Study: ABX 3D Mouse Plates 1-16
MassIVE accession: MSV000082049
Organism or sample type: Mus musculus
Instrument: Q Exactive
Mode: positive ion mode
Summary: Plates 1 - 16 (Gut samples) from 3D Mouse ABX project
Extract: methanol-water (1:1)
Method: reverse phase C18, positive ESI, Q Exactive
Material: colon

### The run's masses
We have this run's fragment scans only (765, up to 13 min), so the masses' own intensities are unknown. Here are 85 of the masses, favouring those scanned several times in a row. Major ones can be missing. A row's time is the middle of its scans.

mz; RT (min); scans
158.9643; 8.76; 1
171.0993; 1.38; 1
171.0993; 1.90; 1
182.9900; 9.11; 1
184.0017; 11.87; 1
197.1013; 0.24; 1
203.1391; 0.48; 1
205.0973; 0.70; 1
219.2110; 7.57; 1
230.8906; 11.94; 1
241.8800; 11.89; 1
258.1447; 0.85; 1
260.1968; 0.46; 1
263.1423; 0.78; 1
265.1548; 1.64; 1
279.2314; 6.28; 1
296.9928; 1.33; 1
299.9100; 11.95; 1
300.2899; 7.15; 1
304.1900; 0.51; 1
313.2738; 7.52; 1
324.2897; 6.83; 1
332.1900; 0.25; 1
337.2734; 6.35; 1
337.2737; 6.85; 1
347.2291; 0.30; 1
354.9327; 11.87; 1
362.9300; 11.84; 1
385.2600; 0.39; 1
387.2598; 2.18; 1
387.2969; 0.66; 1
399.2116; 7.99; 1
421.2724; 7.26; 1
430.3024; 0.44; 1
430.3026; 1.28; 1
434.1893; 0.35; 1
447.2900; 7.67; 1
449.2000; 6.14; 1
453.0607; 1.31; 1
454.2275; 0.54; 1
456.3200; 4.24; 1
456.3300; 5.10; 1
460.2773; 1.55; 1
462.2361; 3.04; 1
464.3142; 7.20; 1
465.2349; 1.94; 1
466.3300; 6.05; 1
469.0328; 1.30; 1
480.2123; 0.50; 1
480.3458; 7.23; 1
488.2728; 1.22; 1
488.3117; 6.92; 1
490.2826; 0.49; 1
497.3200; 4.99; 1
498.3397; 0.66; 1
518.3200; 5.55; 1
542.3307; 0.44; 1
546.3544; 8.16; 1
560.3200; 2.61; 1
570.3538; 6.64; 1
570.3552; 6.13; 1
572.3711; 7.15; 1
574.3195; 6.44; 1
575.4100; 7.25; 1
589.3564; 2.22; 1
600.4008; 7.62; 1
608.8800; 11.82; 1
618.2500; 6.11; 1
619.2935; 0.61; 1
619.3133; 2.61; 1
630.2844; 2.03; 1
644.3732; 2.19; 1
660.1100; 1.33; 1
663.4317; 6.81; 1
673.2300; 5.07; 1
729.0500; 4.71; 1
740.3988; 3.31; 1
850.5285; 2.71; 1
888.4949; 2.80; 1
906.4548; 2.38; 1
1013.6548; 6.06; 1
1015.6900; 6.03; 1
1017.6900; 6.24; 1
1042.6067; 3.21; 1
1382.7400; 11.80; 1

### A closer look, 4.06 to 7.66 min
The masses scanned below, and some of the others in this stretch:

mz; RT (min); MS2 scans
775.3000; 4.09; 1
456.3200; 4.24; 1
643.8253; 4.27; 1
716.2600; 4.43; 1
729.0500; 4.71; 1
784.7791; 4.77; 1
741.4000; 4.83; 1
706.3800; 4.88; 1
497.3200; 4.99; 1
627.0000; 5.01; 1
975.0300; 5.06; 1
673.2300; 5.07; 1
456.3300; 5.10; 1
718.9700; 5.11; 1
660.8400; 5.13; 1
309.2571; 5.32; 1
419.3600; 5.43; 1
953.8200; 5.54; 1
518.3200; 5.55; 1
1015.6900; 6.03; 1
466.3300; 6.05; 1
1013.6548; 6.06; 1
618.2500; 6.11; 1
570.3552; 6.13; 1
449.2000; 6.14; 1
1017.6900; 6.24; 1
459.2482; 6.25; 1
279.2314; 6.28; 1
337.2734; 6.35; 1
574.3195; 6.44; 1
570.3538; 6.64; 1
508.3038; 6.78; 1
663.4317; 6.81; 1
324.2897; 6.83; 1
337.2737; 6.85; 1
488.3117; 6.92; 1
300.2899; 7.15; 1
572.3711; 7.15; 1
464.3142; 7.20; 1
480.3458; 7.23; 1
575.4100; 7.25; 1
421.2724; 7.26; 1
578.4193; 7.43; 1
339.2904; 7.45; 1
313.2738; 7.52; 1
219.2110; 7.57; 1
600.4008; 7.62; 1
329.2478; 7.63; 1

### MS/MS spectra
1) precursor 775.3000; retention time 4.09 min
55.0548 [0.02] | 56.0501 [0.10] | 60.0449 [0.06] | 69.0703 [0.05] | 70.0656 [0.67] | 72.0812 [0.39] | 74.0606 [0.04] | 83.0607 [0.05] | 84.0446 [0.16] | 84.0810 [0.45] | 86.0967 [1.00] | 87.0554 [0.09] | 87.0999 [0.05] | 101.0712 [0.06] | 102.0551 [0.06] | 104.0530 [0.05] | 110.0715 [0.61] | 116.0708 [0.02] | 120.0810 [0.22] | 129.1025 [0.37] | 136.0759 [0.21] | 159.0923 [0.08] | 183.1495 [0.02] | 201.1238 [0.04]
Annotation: Low-mass fragments fit 159.0923 C10H11N2+, 136.0759 C8H10NO+, 129.1025 C6H13N2O+, 120.0810 C8H10N+, 110.0715 C5H8N3+, 102.0551 C4H8NO2+, 101.0712 C4H9N2O+, 87.0554 C3H7N2O+, 86.0967 C5H12N+, 84.0810 C5H10N+, 84.0446 C4H6NO+, 72.0812 C4H10N+, 70.0656 C4H8N+, 69.0703 C5H9+, 60.0449 C2H6NO+, 56.0501 C3H6N+. Formula: undetermined. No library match.

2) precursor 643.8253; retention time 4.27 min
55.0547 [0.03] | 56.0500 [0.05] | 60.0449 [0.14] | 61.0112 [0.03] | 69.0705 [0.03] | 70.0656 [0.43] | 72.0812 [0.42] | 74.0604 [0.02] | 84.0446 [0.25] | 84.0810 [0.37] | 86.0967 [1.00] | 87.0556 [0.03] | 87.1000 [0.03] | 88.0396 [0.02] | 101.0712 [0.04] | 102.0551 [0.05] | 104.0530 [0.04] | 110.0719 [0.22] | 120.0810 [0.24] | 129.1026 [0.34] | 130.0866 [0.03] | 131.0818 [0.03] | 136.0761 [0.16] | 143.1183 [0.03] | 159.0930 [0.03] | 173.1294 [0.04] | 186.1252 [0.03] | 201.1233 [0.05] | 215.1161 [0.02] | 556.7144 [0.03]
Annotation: Low-mass fragments fit 136.0761 C8H10NO+, 129.1026 C6H13N2O+, 120.0810 C8H10N+, 86.0967 C5H12N+, 84.0810 C5H10N+, 84.0446 C4H6NO+, 72.0812 C4H10N+, 70.0656 C4H8N+, 60.0449 C2H6NO+, 56.0500 C3H6N+. Formula: undetermined. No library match.

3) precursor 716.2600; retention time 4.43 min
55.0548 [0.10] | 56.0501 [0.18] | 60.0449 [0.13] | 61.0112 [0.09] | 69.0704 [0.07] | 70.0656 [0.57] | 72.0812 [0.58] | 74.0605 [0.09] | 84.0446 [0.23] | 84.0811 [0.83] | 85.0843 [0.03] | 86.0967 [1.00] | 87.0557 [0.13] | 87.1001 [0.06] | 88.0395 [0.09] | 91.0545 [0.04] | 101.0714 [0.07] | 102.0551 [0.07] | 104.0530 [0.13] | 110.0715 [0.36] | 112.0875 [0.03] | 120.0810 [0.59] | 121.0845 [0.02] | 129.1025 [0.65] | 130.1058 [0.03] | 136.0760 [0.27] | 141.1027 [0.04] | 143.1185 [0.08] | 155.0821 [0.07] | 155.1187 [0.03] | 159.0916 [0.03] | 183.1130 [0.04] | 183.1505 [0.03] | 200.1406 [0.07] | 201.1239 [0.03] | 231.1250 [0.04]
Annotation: Low-mass fragments fit 155.0821 C7H11N2O2+, 143.1185 C7H15N2O+, 136.0760 C8H10NO+, 129.1025 C6H13N2O+, 120.0810 C8H10N+, 102.0551 C4H8NO2+, 101.0714 C4H9N2O+, 88.0395 C3H6NO2+, 87.0557 C3H7N2O+, 86.0967 C5H12N+, 84.0811 C5H10N+, 84.0446 C4H6NO+, 74.0605 C3H8NO+, 72.0812 C4H10N+, 70.0656 C4H8N+, 69.0704 C5H9+, 60.0449 C2H6NO+, 56.0501 C3H6N+, 55.0548 C4H7+. Formula: undetermined. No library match.

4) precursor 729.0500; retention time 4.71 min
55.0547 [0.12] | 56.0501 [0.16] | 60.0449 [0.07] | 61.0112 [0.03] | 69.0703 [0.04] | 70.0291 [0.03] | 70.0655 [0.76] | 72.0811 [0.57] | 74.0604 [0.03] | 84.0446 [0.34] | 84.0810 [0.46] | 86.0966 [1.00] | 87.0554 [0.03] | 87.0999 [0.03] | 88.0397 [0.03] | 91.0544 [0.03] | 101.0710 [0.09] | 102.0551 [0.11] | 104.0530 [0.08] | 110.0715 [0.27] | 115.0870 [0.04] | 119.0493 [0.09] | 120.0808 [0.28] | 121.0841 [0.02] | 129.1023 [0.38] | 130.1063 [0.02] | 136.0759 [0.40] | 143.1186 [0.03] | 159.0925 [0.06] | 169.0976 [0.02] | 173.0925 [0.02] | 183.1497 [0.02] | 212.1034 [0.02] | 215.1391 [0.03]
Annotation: Low-mass fragments fit 159.0925 C10H11N2+, 120.0808 C8H10N+, 110.0715 C5H8N3+, 102.0551 C4H8NO2+, 101.0710 C4H9N2O+, 86.0966 C5H12N+, 84.0810 C5H10N+, 84.0446 C4H6NO+, 72.0811 C4H10N+, 70.0655 C4H8N+, 60.0449 C2H6NO+, 56.0501 C3H6N+, 55.0547 C4H7+. Formula: undetermined. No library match.

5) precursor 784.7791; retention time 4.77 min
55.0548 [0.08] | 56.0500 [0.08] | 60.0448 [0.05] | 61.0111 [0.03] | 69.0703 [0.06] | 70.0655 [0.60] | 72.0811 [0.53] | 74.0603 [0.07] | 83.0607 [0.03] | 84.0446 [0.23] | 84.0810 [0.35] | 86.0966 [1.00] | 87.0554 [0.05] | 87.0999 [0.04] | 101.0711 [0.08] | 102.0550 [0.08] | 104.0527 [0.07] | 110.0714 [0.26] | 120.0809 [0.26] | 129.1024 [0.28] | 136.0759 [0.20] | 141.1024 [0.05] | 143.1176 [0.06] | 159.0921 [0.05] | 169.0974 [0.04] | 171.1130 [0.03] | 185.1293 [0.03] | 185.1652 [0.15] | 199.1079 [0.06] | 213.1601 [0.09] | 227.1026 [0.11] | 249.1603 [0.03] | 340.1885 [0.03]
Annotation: Low-mass fragments fit 136.0759 C8H10NO+, 129.1024 C6H13N2O+, 120.0809 C8H10N+, 110.0714 C5H8N3+, 102.0550 C4H8NO2+, 101.0711 C4H9N2O+, 87.0554 C3H7N2O+, 86.0966 C5H12N+, 84.0810 C5H10N+, 84.0446 C4H6NO+, 74.0603 C3H8NO+, 72.0811 C4H10N+, 70.0655 C4H8N+, 69.0703 C5H9+, 56.0500 C3H6N+, 55.0548 C4H7+. Formula: undetermined. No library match.

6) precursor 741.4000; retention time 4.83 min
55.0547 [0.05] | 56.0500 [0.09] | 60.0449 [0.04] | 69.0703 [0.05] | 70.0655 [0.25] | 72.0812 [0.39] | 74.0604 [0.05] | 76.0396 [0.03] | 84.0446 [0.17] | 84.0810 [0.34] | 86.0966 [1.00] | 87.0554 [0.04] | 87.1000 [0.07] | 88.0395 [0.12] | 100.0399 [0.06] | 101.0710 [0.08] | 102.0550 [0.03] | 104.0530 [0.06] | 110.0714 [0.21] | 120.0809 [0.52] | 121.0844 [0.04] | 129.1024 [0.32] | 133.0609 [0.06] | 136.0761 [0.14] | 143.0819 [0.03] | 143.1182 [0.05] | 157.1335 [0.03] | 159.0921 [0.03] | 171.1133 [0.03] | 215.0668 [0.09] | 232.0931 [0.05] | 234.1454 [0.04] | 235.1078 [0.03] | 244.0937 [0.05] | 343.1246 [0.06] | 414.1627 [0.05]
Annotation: Low-mass fragments fit 143.1182 C7H15N2O+, 136.0761 C8H10NO+, 120.0809 C8H10N+, 110.0714 C5H8N3+, 101.0710 C4H9N2O+, 100.0399 C4H6NO2+, 88.0395 C3H6NO2+, 86.0966 C5H12N+, 84.0810 C5H10N+, 84.0446 C4H6NO+, 72.0812 C4H10N+, 70.0655 C4H8N+, 69.0703 C5H9+, 56.0500 C3H6N+, 55.0547 C4H7+. Ranked ion formulas (unconfirmed): C33H61N2O16+, score 0.11. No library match.

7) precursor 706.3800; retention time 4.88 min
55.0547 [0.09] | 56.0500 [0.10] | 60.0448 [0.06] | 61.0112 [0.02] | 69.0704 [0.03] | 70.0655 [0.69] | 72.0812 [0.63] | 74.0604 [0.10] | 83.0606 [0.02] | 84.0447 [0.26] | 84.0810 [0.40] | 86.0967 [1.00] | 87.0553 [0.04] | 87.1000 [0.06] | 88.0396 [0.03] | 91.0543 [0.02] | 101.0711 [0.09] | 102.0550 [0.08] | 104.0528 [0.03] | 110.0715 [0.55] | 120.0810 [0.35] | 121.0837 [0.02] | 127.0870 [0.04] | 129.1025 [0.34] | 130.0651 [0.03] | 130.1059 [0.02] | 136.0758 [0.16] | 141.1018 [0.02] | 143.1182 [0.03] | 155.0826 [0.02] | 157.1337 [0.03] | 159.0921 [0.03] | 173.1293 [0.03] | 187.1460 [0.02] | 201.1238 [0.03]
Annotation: Low-mass fragments fit 129.1025 C6H13N2O+, 120.0810 C8H10N+, 110.0715 C5H8N3+, 102.0550 C4H8NO2+, 101.0711 C4H9N2O+, 86.0967 C5H12N+, 84.0810 C5H10N+, 84.0447 C4H6NO+, 74.0604 C3H8NO+, 72.0812 C4H10N+, 70.0655 C4H8N+, 60.0448 C2H6NO+, 56.0500 C3H6N+, 55.0547 C4H7+. Formula: undetermined. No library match.

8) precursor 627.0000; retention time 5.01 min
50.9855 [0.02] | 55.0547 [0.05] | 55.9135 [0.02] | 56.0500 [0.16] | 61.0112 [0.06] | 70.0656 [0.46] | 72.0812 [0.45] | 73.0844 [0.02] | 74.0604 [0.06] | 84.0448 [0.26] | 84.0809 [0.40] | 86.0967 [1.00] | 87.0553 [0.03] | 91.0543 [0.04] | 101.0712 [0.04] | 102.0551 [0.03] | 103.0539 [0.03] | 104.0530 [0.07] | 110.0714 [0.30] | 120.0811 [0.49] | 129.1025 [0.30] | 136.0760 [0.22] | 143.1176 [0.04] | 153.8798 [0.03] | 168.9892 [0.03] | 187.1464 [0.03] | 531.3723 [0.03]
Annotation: Low-mass fragments fit 136.0760 C8H10NO+, 129.1025 C6H13N2O+, 120.0811 C8H10N+, 110.0714 C5H8N3+, 86.0967 C5H12N+, 84.0809 C5H10N+, 84.0448 C4H6NO+, 74.0604 C3H8NO+, 72.0812 C4H10N+, 70.0656 C4H8N+, 56.0500 C3H6N+. Formula: undetermined. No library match.

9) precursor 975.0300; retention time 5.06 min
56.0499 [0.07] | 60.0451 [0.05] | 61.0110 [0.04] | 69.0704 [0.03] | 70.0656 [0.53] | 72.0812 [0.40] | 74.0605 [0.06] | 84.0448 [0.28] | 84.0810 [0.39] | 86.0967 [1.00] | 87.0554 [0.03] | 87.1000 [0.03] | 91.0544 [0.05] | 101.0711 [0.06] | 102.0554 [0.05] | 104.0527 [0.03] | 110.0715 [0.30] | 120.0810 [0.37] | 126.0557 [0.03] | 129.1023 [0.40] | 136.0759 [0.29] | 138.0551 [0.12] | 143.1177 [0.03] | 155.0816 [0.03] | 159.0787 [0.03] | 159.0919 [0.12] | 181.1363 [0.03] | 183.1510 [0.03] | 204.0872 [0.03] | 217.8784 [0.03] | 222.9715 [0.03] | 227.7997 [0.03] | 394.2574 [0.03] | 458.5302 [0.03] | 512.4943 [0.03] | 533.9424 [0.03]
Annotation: Low-mass fragments fit 159.0919 C10H11N2+, 136.0759 C8H10NO+, 120.0810 C8H10N+, 102.0554 C4H8NO2+, 101.0711 C4H9N2O+, 86.0967 C5H12N+, 84.0810 C5H10N+, 84.0448 C4H6NO+, 74.0605 C3H8NO+, 72.0812 C4H10N+, 70.0656 C4H8N+, 60.0451 C2H6NO+, 56.0499 C3H6N+. Formula: undetermined. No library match.

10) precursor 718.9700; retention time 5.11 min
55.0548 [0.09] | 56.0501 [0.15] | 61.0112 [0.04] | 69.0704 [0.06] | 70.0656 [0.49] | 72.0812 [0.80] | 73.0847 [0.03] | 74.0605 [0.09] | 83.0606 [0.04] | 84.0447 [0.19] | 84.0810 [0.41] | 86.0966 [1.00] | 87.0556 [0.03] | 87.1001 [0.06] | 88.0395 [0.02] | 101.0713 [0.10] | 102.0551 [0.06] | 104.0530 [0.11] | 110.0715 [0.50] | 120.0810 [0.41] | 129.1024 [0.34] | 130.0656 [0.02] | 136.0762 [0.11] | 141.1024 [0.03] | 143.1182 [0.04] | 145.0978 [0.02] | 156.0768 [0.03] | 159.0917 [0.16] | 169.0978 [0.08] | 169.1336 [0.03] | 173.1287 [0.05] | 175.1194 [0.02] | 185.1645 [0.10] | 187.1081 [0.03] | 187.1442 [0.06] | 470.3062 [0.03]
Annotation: Low-mass fragments fit 159.0917 C10H11N2+, 136.0762 C8H10NO+, 129.1024 C6H13N2O+, 120.0810 C8H10N+, 110.0715 C5H8N3+, 102.0551 C4H8NO2+, 101.0713 C4H9N2O+, 86.0966 C5H12N+, 84.0810 C5H10N+, 84.0447 C4H6NO+, 74.0605 C3H8NO+, 72.0812 C4H10N+, 70.0656 C4H8N+, 69.0704 C5H9+, 56.0501 C3H6N+, 55.0548 C4H7+. Formula: undetermined. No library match.

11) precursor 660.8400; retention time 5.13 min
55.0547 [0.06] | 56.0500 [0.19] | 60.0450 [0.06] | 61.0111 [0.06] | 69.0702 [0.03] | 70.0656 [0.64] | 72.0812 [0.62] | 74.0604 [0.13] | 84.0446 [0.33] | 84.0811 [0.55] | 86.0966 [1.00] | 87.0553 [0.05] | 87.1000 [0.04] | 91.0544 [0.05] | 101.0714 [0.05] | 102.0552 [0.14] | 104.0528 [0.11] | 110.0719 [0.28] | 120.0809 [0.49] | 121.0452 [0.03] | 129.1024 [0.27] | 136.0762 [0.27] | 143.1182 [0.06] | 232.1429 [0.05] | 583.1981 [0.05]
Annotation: Low-mass fragments fit 143.1182 C7H15N2O+, 136.0762 C8H10NO+, 129.1024 C6H13N2O+, 120.0809 C8H10N+, 102.0552 C4H8NO2+, 101.0714 C4H9N2O+, 87.0553 C3H7N2O+, 86.0966 C5H12N+, 84.0811 C5H10N+, 84.0446 C4H6NO+, 74.0604 C3H8NO+, 72.0812 C4H10N+, 70.0656 C4H8N+, 60.0450 C2H6NO+, 56.0500 C3H6N+, 55.0547 C4H7+. Formula: undetermined. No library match.

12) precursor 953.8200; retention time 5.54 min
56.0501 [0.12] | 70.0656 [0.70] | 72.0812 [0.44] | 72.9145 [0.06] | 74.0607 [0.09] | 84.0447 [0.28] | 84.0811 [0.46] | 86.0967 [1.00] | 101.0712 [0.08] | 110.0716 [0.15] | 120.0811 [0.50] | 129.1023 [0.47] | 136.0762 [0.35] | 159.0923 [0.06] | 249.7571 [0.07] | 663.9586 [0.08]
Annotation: Low-mass fragments fit 159.0923 C10H11N2+, 136.0762 C8H10NO+, 120.0811 C8H10N+, 101.0712 C4H9N2O+, 86.0967 C5H12N+, 84.0811 C5H10N+, 84.0447 C4H6NO+, 74.0607 C3H8NO+, 72.0812 C4H10N+, 70.0656 C4H8N+, 56.0501 C3H6N+. Formula: undetermined. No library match.

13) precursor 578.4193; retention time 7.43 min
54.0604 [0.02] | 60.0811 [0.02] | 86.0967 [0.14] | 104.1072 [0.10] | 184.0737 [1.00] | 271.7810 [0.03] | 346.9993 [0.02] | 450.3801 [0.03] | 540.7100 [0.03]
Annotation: Fragments are those of a lysophosphatidylcholine. Mass fits LPC 22:1, C30H60NO7P, as [M+H]+.
Peaks: 86.0967: C5H12N+ | 104.1072: C5H14NO+ | 184.0737: C5H15NO4P+

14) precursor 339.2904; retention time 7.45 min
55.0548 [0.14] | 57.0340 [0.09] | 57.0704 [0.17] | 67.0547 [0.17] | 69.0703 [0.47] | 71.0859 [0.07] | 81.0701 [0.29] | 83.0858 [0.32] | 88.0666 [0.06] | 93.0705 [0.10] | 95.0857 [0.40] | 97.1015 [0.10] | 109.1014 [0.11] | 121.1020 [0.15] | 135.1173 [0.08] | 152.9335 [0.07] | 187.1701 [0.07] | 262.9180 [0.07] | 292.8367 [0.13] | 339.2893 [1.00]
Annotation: Ion formula C21H39O3+; adduct and structure open.
Peaks: 55.0548: C4H7+ | 57.0340: C3H5O+ | 57.0704: C4H9+ | 67.0547: C5H7+ | 69.0703: C5H9+ | 71.0859: C5H11+ | 81.0701: C6H9+ | 83.0858: C6H11+ | 93.0705: C7H9+ | 95.0857: C7H11+ | 97.1015: C7H13+ | 109.1014: C8H13+ | 121.1020: C9H13+ | 135.1173: C10H15+ | 187.1701: C11H23O2+ | 339.2893: C21H39O3+ precursor

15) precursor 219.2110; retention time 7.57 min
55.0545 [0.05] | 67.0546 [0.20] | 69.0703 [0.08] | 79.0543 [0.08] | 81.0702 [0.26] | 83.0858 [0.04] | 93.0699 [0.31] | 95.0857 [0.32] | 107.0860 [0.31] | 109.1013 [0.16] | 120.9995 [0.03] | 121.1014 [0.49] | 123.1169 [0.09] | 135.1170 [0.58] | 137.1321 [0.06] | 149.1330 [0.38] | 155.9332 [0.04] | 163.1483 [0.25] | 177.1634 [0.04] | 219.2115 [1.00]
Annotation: Ion formula C16H27+; adduct and structure open.
Peaks: 55.0545: C4H7+ | 67.0546: C5H7+ | 69.0703: C5H9+ | 79.0543: C6H7+ | 81.0702: C6H9+ | 83.0858: C6H11+ | 93.0699: C7H9+ | 95.0857: C7H11+ | 107.0860: C8H11+ | 109.1013: C8H13+ | 121.1014: C9H13+ (C7H14 lost) | 123.1169: C9H15+ (C7H12 lost) | 135.1170: C10H15+ (C6H12 lost) | 137.1321: C10H17+ (C6H10 lost) | 149.1330: C11H17+ (C5H10 lost) | 163.1483: C12H19+ (C4H8 lost) | 177.1634: C13H21+ (C3H6 lost) | 219.2115: C16H27+ precursor

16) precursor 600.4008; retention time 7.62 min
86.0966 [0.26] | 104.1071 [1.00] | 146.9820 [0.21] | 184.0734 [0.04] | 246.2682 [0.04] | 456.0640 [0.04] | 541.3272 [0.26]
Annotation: C30H60NNaO7P+; most likely C30H60NO7P as [M+Na]+. No structure assigned.
Peaks: 86.0966: C5H12N+ | 104.1071: C5H14NO+ | 146.9820: C2H5NaO4P+ | 541.3272: C27H51NaO7P+ (C3H9N lost)

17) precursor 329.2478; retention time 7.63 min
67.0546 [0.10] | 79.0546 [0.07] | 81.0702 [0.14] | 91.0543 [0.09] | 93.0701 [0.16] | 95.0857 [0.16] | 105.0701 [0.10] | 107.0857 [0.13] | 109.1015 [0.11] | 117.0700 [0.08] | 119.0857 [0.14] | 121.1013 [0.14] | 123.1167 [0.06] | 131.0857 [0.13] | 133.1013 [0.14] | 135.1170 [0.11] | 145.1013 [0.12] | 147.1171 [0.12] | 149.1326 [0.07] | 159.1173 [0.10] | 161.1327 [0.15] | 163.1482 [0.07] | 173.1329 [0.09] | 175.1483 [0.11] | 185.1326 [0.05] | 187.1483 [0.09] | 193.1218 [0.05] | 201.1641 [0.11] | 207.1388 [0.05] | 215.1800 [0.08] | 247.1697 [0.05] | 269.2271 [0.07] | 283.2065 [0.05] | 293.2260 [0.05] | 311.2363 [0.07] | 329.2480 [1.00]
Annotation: Ion formula C22H33O2+; adduct and structure open.
Peaks: 67.0546: C5H7+ | 79.0546: C6H7+ | 81.0702: C6H9+ | 91.0543: C7H7+ | 93.0701: C7H9+ | 95.0857: C7H11+ | 105.0701: C8H9+ | 107.0857: C8H11+ | 109.1015: C8H13+ | 117.0700: C9H9+ | 119.0857: C9H11+ | 121.1013: C9H13+ | 123.1167: C9H15+ | 131.0857: C10H11+ | 133.1013: C10H13+ | 135.1170: C10H15+ | 145.1013: C11H13+ | 147.1171: C11H15+ | 149.1326: C11H17+ | 159.1173: C12H15+ | 161.1327: C12H17+ | 163.1482: C12H19+ | 173.1329: C13H17+ | 175.1483: C13H19+ | 185.1326: C14H17+ | 187.1483: C14H19+ | 193.1218: C12H17O2+ | 201.1641: C15H21+ | 207.1388: C13H19O2+ | 215.1800: C16H23+ | 247.1697: C16H23O2+ (C6H10 lost) | 269.2271: C20H29+ (C2H4O2 lost) | 283.2065: C20H27O+ (C2H6O lost) | 293.2260: C22H29+ (2 H2O lost) | 311.2363: C22H31O+ (H2O lost) | 329.2480: C22H33O2+ precursor

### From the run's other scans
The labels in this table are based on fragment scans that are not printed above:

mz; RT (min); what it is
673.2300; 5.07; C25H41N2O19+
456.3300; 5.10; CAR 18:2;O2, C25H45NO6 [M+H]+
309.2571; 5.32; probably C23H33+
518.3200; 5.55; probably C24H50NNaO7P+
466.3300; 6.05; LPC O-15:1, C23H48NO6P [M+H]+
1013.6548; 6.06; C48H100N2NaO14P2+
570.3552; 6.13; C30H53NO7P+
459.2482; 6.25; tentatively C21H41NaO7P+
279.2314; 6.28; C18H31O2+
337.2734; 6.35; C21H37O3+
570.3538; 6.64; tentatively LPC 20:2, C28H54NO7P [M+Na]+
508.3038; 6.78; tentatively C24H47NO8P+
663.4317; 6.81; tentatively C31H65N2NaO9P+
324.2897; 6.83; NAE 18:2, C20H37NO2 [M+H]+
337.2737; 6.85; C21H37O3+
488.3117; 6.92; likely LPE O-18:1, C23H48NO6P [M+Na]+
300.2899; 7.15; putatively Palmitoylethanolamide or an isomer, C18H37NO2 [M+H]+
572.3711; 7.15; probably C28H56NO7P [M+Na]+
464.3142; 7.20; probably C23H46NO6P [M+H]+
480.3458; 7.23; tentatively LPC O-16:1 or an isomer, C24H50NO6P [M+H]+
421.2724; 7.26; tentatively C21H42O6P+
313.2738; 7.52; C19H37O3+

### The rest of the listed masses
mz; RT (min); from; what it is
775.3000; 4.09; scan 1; unassigned
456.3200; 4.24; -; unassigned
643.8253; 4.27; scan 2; unassigned
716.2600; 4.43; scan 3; unassigned
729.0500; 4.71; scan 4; unassigned
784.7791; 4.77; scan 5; unassigned
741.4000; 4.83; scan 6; unassigned
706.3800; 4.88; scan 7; unassigned
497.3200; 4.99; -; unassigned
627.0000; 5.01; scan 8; unassigned
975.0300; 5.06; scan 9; unassigned
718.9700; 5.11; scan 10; unassigned
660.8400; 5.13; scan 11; unassigned
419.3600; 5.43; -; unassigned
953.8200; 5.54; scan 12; unassigned
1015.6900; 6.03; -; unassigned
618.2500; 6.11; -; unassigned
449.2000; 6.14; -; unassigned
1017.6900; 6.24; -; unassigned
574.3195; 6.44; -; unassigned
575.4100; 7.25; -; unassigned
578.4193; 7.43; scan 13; LPC 22:1, C30H60NO7P [M+H]+
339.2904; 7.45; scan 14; C21H39O3+
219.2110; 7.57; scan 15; C16H27+
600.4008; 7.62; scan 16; probably C30H60NO7P [M+Na]+
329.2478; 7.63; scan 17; C22H33O2+